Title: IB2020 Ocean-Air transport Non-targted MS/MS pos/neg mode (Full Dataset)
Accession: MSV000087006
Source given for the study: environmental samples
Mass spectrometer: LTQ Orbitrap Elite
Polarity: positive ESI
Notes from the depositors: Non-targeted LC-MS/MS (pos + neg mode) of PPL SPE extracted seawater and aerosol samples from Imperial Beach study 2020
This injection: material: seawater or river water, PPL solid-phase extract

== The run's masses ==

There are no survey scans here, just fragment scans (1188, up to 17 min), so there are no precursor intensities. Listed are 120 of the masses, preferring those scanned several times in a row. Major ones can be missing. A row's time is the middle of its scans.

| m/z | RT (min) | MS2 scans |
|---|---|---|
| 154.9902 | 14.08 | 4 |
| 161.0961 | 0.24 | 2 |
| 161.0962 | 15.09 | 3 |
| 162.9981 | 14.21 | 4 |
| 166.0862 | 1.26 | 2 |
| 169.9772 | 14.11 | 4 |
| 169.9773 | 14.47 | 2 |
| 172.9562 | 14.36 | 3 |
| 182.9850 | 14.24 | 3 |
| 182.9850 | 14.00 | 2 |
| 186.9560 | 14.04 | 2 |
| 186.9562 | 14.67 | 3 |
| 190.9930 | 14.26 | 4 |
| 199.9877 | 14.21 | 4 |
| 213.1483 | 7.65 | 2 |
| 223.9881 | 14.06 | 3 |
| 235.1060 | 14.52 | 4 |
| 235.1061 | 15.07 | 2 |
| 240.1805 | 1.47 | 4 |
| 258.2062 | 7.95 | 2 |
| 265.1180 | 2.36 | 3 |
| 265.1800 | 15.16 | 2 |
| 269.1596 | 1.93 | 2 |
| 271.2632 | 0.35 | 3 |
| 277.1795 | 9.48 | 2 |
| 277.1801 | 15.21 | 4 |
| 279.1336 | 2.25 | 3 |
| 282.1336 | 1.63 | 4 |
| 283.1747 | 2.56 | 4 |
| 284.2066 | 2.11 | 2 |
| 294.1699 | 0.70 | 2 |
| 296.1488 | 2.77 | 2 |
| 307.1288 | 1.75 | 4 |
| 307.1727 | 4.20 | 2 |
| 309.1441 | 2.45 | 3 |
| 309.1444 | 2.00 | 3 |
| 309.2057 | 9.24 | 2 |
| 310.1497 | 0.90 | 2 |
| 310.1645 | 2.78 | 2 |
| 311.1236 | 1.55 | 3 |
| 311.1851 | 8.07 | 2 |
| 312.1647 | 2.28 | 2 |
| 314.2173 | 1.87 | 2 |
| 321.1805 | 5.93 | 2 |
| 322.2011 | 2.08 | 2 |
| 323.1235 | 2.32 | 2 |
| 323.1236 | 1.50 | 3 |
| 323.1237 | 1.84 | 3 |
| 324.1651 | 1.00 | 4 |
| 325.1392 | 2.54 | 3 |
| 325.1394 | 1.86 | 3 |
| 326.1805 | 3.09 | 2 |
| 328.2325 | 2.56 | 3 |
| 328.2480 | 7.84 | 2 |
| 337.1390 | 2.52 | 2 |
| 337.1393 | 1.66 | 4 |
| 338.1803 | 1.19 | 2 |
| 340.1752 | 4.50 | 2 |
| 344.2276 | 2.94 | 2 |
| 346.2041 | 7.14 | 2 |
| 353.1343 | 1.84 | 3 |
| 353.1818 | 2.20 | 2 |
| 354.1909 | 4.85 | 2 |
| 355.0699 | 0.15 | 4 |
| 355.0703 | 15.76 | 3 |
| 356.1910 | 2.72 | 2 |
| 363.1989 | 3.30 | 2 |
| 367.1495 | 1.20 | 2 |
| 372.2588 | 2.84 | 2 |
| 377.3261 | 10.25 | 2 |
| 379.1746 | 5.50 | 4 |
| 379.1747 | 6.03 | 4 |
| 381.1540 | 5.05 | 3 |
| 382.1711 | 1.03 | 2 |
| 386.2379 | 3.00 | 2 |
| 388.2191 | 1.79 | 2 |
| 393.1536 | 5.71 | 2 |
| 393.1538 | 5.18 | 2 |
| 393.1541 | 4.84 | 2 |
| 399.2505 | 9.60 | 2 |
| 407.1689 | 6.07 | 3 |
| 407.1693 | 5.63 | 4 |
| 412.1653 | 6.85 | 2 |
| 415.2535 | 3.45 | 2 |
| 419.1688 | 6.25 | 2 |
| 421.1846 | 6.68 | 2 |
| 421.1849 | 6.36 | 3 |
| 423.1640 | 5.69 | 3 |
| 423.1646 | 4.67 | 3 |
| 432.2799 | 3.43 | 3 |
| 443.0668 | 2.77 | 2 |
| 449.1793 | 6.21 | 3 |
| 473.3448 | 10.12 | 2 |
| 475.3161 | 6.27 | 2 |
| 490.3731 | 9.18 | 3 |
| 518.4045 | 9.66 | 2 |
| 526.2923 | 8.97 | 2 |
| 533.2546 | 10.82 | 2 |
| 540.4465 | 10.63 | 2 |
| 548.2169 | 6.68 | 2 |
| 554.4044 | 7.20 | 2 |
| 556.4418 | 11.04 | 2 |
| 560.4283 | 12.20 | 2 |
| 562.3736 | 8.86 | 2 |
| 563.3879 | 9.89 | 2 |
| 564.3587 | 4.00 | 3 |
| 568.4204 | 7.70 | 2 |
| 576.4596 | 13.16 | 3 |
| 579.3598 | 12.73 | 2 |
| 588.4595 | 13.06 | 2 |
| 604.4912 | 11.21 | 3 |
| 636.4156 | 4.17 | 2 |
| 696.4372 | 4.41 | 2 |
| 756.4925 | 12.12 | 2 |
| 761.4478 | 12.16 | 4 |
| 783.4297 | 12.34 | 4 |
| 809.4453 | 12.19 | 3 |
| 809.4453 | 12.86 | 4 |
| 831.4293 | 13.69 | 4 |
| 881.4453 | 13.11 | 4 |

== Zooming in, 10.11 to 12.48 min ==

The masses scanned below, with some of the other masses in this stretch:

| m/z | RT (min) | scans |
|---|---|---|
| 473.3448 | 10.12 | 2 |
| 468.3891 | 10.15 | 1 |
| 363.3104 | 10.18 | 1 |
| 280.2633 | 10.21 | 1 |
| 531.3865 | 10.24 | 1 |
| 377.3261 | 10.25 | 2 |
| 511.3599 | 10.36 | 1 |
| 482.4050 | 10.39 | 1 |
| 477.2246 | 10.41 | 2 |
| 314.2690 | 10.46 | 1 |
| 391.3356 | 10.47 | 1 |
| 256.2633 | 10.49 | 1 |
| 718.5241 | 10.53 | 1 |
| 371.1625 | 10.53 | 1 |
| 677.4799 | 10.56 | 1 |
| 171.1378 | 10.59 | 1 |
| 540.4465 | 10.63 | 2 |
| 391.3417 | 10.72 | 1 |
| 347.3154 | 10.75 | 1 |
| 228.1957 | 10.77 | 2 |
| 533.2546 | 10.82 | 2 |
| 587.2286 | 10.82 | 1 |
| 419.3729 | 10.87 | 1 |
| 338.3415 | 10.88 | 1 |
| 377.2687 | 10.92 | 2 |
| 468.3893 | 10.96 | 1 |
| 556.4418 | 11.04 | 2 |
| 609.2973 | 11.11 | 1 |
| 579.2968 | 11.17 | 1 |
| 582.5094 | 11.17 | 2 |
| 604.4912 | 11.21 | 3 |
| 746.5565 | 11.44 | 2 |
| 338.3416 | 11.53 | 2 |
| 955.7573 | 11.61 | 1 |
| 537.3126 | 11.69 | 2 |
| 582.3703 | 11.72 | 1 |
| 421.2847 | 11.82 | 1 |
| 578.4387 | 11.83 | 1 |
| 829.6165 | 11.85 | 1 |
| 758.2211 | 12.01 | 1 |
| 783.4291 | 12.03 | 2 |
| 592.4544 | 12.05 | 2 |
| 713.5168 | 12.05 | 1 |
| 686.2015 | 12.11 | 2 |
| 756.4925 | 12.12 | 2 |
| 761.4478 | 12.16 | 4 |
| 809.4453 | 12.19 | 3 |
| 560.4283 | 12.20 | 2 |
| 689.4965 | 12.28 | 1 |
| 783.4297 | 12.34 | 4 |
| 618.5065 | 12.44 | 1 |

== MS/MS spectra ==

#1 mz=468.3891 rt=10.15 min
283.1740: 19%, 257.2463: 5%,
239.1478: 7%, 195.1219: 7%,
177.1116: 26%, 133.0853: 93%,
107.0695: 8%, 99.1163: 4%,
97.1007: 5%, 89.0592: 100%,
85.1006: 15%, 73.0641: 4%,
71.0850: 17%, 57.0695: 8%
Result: Likely formula C24H50O7 ([M+NH4]+, ion C24H54NO7+). Likely class: Organooxygen compounds.
Peak formulas, by exact mass: m/z 57.0695 C4H9+; m/z 71.0850 C5H11+; m/z 73.0641 C4H9O+; m/z 85.1006 C6H13+; m/z 97.1007 C7H13+; m/z 99.1163 C7H15+; m/z 107.0695 C4H11O3+; m/z 195.1219 C8H19O5+; m/z 239.1478 C10H23O6+; m/z 257.2463 C16H33O2+; m/z 283.1740 C12H27O7+ (C12H27N lost)
Structure candidates for C24H50O7 [M+NH4]+, most likely first: Hexaethylene glycol monododecyl ether, CCCCCCCCCCCCOCCOCCOCCOCCOCCOCCO: 38%; CCCCCCCCCCC(C)OCCOCCOCCOCCOCCOCCO (in silico): 5%; other: 57%

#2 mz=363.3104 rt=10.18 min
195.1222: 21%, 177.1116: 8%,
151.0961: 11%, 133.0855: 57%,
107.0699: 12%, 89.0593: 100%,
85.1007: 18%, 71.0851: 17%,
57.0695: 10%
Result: [M+H]+ of C20H42O5; a weak lead is 3,6,9,12-Tetraoxatetracosan-1-ol, CCCCCCCCCCCCOCCOCCOCCOCCO or something close to it. Likely class: Organooxygen compounds.
Peak formulas, by exact mass: m/z 57.0695 C4H9+; m/z 71.0851 C5H11+; m/z 85.1007 C6H13+; m/z 107.0699 C4H11O3+; m/z 151.0961 C6H15O4+; m/z 195.1222 C8H19O5+ (C12H24 lost)

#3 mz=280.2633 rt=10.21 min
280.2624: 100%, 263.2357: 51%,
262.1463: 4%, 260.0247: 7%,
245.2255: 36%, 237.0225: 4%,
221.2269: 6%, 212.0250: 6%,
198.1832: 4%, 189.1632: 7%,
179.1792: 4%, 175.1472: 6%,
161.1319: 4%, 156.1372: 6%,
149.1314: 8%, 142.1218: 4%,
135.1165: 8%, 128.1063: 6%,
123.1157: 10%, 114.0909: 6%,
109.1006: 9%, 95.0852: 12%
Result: Tentatively the lipid FA 18:2 amide (C18H33NO, [M+H]+).
Peak formulas, by exact mass: m/z 95.0852 C7H11+ (C11H23NO lost); m/z 109.1006 C8H13+ (C10H21NO lost); m/z 114.0909 C6H12NO+ (C12H22 lost); m/z 123.1157 C9H15+ (C9H19NO lost); m/z 128.1063 C7H14NO+ (C11H20 lost); m/z 135.1165 C10H15+ (C8H19NO lost); m/z 142.1218 C8H16NO+ (C10H18 lost); m/z 149.1314 C11H17+ (C7H17NO lost); m/z 156.1372 C9H18NO+ (C9H16 lost); m/z 179.1792 C13H23+ (C5H11NO lost); m/z 245.2255 C18H29+ (H2O + NH3 lost); m/z 263.2357 C18H31O+ (NH3 lost); m/z 280.2624 C18H34NO+ precursor

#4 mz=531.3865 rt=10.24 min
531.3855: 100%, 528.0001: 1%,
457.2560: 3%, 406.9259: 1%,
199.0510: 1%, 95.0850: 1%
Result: Composition C27H56NaO8+; not identified further. This ion alone may not settle the call.

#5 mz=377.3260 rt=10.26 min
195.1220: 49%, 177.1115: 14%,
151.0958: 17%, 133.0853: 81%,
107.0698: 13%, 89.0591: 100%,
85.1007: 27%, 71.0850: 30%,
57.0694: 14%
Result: [M+H]+ of C21H44O5; a weak lead is 2-[2-[2-(2-tridecoxyethoxy)ethoxy]ethoxy]ethanol, CCCCCCCCCCCCCOCCOCCOCCOCCO or something close to it. Likely class: Organooxygen compounds.
Peak formulas, by exact mass: m/z 57.0694 C4H9+; m/z 71.0850 C5H11+; m/z 85.1007 C6H13+; m/z 107.0698 C4H11O3+; m/z 151.0958 C6H15O4+; m/z 195.1220 C8H19O5+ (C13H26 lost)

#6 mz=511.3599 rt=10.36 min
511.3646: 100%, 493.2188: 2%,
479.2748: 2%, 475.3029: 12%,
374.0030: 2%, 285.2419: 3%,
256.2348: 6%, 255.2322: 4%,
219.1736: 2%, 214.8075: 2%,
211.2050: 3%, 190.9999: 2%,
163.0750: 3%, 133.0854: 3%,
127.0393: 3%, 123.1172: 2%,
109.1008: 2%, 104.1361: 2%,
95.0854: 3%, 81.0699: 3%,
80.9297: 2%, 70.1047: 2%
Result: By mass alone: 133.0854 C6H13O3+, 109.1008 C8H13+, 95.0854 C7H11+, 81.0699 C6H9+. Possible markers: 133.0854 (polyethylene glycol unit).

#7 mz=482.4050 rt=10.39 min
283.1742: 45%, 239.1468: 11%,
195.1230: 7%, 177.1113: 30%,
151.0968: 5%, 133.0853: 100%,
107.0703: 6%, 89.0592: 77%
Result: Likely formula C25H52O7 ([M+NH4]+, ion C25H56NO7+). Likely class: Organooxygen compounds.
Peak formulas, by exact mass: m/z 107.0703 C4H11O3+; m/z 283.1742 C12H27O7+ (C13H29N lost)
Structure candidates for C25H52O7 [M+NH4]+, most likely first: CCCCCCCCCCCCCOCCOCCOCCOCCOCCOCCO: 27%; CCCCCCCCCCCC(C)OCCOCCOCCOCCOCCOCCO (in silico): 8%; other: 65%

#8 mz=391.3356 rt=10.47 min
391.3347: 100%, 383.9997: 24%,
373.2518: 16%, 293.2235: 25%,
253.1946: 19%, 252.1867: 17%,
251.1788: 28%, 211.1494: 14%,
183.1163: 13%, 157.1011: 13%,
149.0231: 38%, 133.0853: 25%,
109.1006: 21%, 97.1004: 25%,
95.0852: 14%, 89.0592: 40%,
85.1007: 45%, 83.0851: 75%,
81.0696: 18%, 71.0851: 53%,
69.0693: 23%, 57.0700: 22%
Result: Ion formula probably C29H43+. A better scan would help confirm this.
Peak formulas, by exact mass: m/z 57.0700 C4H9+; m/z 69.0693 C5H9+; m/z 71.0851 C5H11+; m/z 81.0696 C6H9+; m/z 83.0851 C6H11+; m/z 85.1007 C6H13+; m/z 95.0852 C7H11+; m/z 97.1004 C7H13+; m/z 109.1006 C8H13+; m/z 157.1011 C12H13+; m/z 183.1163 C14H15+; m/z 251.1788 C19H23+ (C10H20 lost); m/z 252.1867 C19H24+•; m/z 253.1946 C19H25+ (C10H18 lost); m/z 391.3347 C29H43+ precursor

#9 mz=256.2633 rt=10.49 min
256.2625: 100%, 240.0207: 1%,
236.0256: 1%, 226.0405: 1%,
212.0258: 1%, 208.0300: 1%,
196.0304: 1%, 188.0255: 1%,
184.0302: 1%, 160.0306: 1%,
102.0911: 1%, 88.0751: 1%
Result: Ion formula probably C16H34NO+. A better scan would help confirm this.

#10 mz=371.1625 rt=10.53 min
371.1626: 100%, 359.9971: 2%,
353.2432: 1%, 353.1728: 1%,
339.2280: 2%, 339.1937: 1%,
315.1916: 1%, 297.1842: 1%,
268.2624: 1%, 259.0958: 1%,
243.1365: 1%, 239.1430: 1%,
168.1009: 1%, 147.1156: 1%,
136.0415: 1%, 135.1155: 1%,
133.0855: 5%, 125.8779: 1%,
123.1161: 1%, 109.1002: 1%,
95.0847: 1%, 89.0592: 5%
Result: Reads as siloxane background ion. A better scan would help confirm this.

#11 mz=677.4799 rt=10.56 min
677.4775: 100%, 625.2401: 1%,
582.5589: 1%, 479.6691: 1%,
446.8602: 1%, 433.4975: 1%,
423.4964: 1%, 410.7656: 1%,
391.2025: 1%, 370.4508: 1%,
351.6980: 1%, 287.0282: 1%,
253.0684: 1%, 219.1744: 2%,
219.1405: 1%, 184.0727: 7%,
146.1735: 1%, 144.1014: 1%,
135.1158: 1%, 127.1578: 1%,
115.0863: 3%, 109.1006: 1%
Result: By mass alone: 144.1014 C7H14NO2+, 135.1158 C10H15+, 115.0863 C5H11N2O+, 109.1006 C8H13+.

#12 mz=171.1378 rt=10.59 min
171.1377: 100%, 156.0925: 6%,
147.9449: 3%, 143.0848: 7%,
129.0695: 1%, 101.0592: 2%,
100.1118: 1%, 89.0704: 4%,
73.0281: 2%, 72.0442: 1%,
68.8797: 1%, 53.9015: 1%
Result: Likely formula C10H18O2 ([M+H]+, ion C10H19O2+).

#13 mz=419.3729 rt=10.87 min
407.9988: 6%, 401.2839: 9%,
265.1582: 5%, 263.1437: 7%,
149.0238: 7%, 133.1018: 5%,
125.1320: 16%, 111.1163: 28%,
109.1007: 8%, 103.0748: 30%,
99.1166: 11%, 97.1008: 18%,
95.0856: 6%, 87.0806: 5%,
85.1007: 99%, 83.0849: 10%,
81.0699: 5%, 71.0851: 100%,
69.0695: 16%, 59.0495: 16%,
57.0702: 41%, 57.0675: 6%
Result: Likely formula C24H50O5 ([M+H]+, ion C24H51O5+). Likely class: Organooxygen compounds.
Peak formulas, by exact mass: m/z 57.0702 C4H9+; m/z 59.0495 C3H7O+; m/z 69.0695 C5H9+; m/z 71.0851 C5H11+; m/z 81.0699 C6H9+; m/z 83.0849 C6H11+; m/z 85.1007 C6H13+; m/z 87.0806 C5H11O+; m/z 95.0856 C7H11+; m/z 97.1008 C7H13+; m/z 99.1166 C7H15+; m/z 103.0748 C5H11O2+; m/z 109.1007 C8H13+; m/z 111.1163 C8H15+; m/z 125.1320 C9H17+
Structure candidates for C24H50O5 [M+H]+, most likely first: CCCCCCCCCCCCOCC(C)OCC(C)OCC(C)OCC(C)O: 9%; CCCCCCCCCCCCCOCC(C)OCC(C)OCC(C)OCCO (in silico): 3%; other: 88%

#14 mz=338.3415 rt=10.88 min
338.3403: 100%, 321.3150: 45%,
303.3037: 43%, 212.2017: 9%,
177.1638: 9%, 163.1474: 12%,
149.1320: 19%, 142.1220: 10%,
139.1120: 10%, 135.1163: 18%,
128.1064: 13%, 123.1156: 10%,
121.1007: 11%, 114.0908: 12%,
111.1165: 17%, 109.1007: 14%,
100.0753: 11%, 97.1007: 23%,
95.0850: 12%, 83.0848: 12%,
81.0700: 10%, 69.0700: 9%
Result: Tentatively the lipid FA 22:1 amide (C22H43NO, [M+H]+).
Peak formulas, by exact mass: m/z 69.0700 C5H9+; m/z 81.0700 C6H9+; m/z 83.0848 C6H11+; m/z 95.0850 C7H11+; m/z 97.1007 C7H13+; m/z 100.0753 C5H10NO+; m/z 109.1007 C8H13+; m/z 111.1165 C8H15+; m/z 114.0908 C6H12NO+; m/z 121.1007 C9H13+; m/z 123.1156 C9H15+; m/z 128.1064 C7H14NO+; m/z 135.1163 C10H15+; m/z 139.1120 C9H15O+ (C13H29N lost); m/z 142.1220 C8H16NO+ (C14H28 lost); m/z 149.1320 C11H17+; m/z 163.1474 C12H19+; m/z 177.1638 C13H21+; m/z 303.3037 C22H39+ (H2O + NH3 lost); m/z 338.3403 C22H44NO+ precursor

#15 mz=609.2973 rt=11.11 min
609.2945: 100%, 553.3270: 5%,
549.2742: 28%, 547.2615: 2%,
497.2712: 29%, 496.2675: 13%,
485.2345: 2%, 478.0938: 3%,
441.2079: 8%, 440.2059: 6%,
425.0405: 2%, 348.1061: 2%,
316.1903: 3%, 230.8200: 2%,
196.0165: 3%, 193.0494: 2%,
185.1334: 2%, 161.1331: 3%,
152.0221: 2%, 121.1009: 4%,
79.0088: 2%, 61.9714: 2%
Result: Neutral losses: C2H4O2 to 549.2742. By mass alone: 121.1009 C9H13+.

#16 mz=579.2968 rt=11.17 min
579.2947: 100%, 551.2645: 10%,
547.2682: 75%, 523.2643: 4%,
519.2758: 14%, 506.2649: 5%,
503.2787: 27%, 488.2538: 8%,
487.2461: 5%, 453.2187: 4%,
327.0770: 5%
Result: Ion formula probably C35H39N4O4+.
Peak formulas, by exact mass: m/z 487.2461 C32H31N4O+ (C3H8O3 lost); m/z 488.2538 C29H34N3O4+ (C6H5N lost); m/z 503.2787 C33H35N4O+ (C2H4O3 lost); m/z 547.2682 C34H35N4O3+ (CH4O lost); m/z 551.2645 C33H35N4O4+ (C2H4 lost); m/z 579.2947 C35H39N4O4+ precursor
Structure candidates for C35H38N4O4 [M+H]+, most likely first: C=Cc1c2[nH]c(c1C)C=C1NC(=C3c4[nH]c(c(C)c4C(=O)C3C(=O)OC)C=c3[nH]c(c(C)c3CC)=C2)C(CCC=O)C1C: 18%; C=Cc1c2[nH]c(c1C)C=C1NC(=C3c4[nH]c(c(C)c4C(=O)C3C(=O)OC)C=c3[nH]c(c(C=O)c3CC)=C2)C(CCC)C1C: 13%; C=Cc1c(C)c2cc3nc(cc4nc(cc5[nH]c(cc1[nH]2)c(C)c5CC)C(C)=C4CCC(=O)OC)C(CCC(=O)O)=C3C: 5%; CCc1c(C)c2cc3[nH]c(cc4nc(c5c6nc(cc1[nH]2)C(C)=C6CC5)C(CCC(=O)OC)C4C)c(C)c3C=CC(=O)O: 3%; other: 61%

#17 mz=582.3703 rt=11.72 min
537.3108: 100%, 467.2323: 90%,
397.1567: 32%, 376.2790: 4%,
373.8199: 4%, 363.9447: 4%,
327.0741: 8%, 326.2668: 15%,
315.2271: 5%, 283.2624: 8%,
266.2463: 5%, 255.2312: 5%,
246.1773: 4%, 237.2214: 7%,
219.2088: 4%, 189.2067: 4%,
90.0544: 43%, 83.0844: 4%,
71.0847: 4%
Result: Neutral losses: C2H7N to 537.3108. By mass alone: 90.0544 C3H8NO2+.

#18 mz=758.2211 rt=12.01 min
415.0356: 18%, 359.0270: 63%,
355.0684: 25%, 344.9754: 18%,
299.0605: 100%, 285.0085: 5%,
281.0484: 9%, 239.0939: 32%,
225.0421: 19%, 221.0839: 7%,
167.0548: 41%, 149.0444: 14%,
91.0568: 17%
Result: Reads as siloxane background ion.

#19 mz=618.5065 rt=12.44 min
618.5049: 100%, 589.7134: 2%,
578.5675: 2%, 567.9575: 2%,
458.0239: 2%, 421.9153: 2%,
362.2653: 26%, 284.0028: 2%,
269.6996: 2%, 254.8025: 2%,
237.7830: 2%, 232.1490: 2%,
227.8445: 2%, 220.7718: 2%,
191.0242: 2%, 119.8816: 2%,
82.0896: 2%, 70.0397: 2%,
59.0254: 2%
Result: Likely formula C36H69NO5 ([M+Na]+, ion C36H69NNaO5+). Likely class: Carboxylic acids and derivatives. A better scan would help confirm this.
Peak formulas, by exact mass: m/z 362.2653 C20H37NNaO3+; m/z 618.5049 C36H69NNaO5+ precursor
Structure candidates for C36H69NO5 [M+Na]+, most likely first: 2-(3-hexadecanoyloxyoctadecanoylamino)acetic acid, CCCCCCCCCCCCCCCC(=O)OC(CCCCCCCCCCCCCCC)CC(=O)NCC(=O)O: 15%; other: 85%

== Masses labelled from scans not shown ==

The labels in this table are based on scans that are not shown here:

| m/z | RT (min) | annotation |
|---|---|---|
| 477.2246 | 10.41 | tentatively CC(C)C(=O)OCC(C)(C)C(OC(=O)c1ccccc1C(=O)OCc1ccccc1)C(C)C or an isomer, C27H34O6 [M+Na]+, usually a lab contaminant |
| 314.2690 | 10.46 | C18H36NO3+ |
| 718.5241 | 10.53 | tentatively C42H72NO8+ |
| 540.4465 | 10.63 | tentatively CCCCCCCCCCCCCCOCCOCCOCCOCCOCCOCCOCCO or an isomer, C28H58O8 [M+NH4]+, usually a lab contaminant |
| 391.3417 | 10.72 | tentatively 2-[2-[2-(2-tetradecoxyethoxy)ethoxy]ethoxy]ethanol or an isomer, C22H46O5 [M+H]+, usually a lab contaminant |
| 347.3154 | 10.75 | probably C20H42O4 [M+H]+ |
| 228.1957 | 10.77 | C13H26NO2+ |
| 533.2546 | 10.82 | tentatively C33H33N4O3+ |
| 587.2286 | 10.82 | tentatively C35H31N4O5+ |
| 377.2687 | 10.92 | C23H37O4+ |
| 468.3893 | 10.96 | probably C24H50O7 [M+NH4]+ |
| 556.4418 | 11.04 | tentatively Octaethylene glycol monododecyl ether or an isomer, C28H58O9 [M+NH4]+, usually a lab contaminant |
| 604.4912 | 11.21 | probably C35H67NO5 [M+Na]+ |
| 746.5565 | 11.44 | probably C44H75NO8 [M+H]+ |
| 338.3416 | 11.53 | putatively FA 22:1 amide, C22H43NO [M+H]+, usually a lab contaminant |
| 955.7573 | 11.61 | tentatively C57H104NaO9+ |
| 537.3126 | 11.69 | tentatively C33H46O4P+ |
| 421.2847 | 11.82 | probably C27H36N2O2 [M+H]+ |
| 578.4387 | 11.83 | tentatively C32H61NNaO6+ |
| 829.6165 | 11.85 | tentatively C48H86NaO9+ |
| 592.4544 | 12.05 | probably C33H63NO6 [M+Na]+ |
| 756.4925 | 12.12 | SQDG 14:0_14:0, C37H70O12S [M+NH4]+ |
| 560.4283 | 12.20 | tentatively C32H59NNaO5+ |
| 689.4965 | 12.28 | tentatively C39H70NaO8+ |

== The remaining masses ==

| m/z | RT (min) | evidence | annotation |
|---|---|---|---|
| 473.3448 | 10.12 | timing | probably [M+Na]+ of the molecule that gives 468.3891 (C24H50O7) |
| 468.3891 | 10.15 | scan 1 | probably C24H50O7 [M+NH4]+ |
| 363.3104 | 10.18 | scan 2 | tentatively 3,6,9,12-Tetraoxatetracosan-1-ol or an isomer, C20H42O5 [M+H]+, usually a lab contaminant |
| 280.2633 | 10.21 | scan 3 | tentatively FA 18:2 amide, C18H33NO [M+H]+ |
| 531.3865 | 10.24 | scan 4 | probably C27H56NaO8+ |
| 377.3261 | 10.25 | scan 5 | tentatively 2-[2-[2-(2-tridecoxyethoxy)ethoxy]ethoxy]ethanol or an isomer, C21H44O5 [M+H]+, usually a lab contaminant |
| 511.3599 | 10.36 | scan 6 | unlabelled |
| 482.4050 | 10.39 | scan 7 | probably C25H52O7 [M+NH4]+ |
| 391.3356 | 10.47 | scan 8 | tentatively C29H43+ |
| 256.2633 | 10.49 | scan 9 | tentatively C16H34NO+ |
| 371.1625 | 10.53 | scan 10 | probably a siloxane background ion |
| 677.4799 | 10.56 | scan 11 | unlabelled |
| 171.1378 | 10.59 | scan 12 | probably C10H18O2 [M+H]+ |
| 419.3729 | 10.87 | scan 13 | probably C24H50O5 [M+H]+ |
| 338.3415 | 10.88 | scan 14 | tentatively FA 22:1 amide, C22H43NO [M+H]+, usually a lab contaminant |
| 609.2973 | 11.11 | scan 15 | unlabelled |
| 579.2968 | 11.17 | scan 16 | tentatively C35H39N4O4+ |
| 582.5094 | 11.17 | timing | probably [M+H]+ of the molecule that gives 604.4912 (C35H67NO5) |
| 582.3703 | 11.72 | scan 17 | unlabelled |
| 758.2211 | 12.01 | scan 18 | probably a siloxane background ion |
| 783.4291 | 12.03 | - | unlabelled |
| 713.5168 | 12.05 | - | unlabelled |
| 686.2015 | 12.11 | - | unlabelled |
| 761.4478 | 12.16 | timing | probably [M+Na]+ of the molecule that gives 756.4925 (SQDG 14:0_14:0) |
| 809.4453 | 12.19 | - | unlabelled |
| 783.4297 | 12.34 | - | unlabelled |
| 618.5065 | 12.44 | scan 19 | probably C36H69NO5 [M+Na]+ |

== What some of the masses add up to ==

- At 10.15 min, 2 masses probably come from one molecule, C24H50O7: 468.3891 [M+NH4]+ and 473.3448 [M+Na]+.
- At 11.21 min, 2 masses probably come from one molecule, C35H67NO5: 604.4912 [M+Na]+ and 582.5094 [M+H]+.
- At 12.12 min, 2 masses probably come from one molecule, SQDG 14:0_14:0 (C37H70O12S): 756.4925 [M+NH4]+ and 761.4478 [M+Na]+.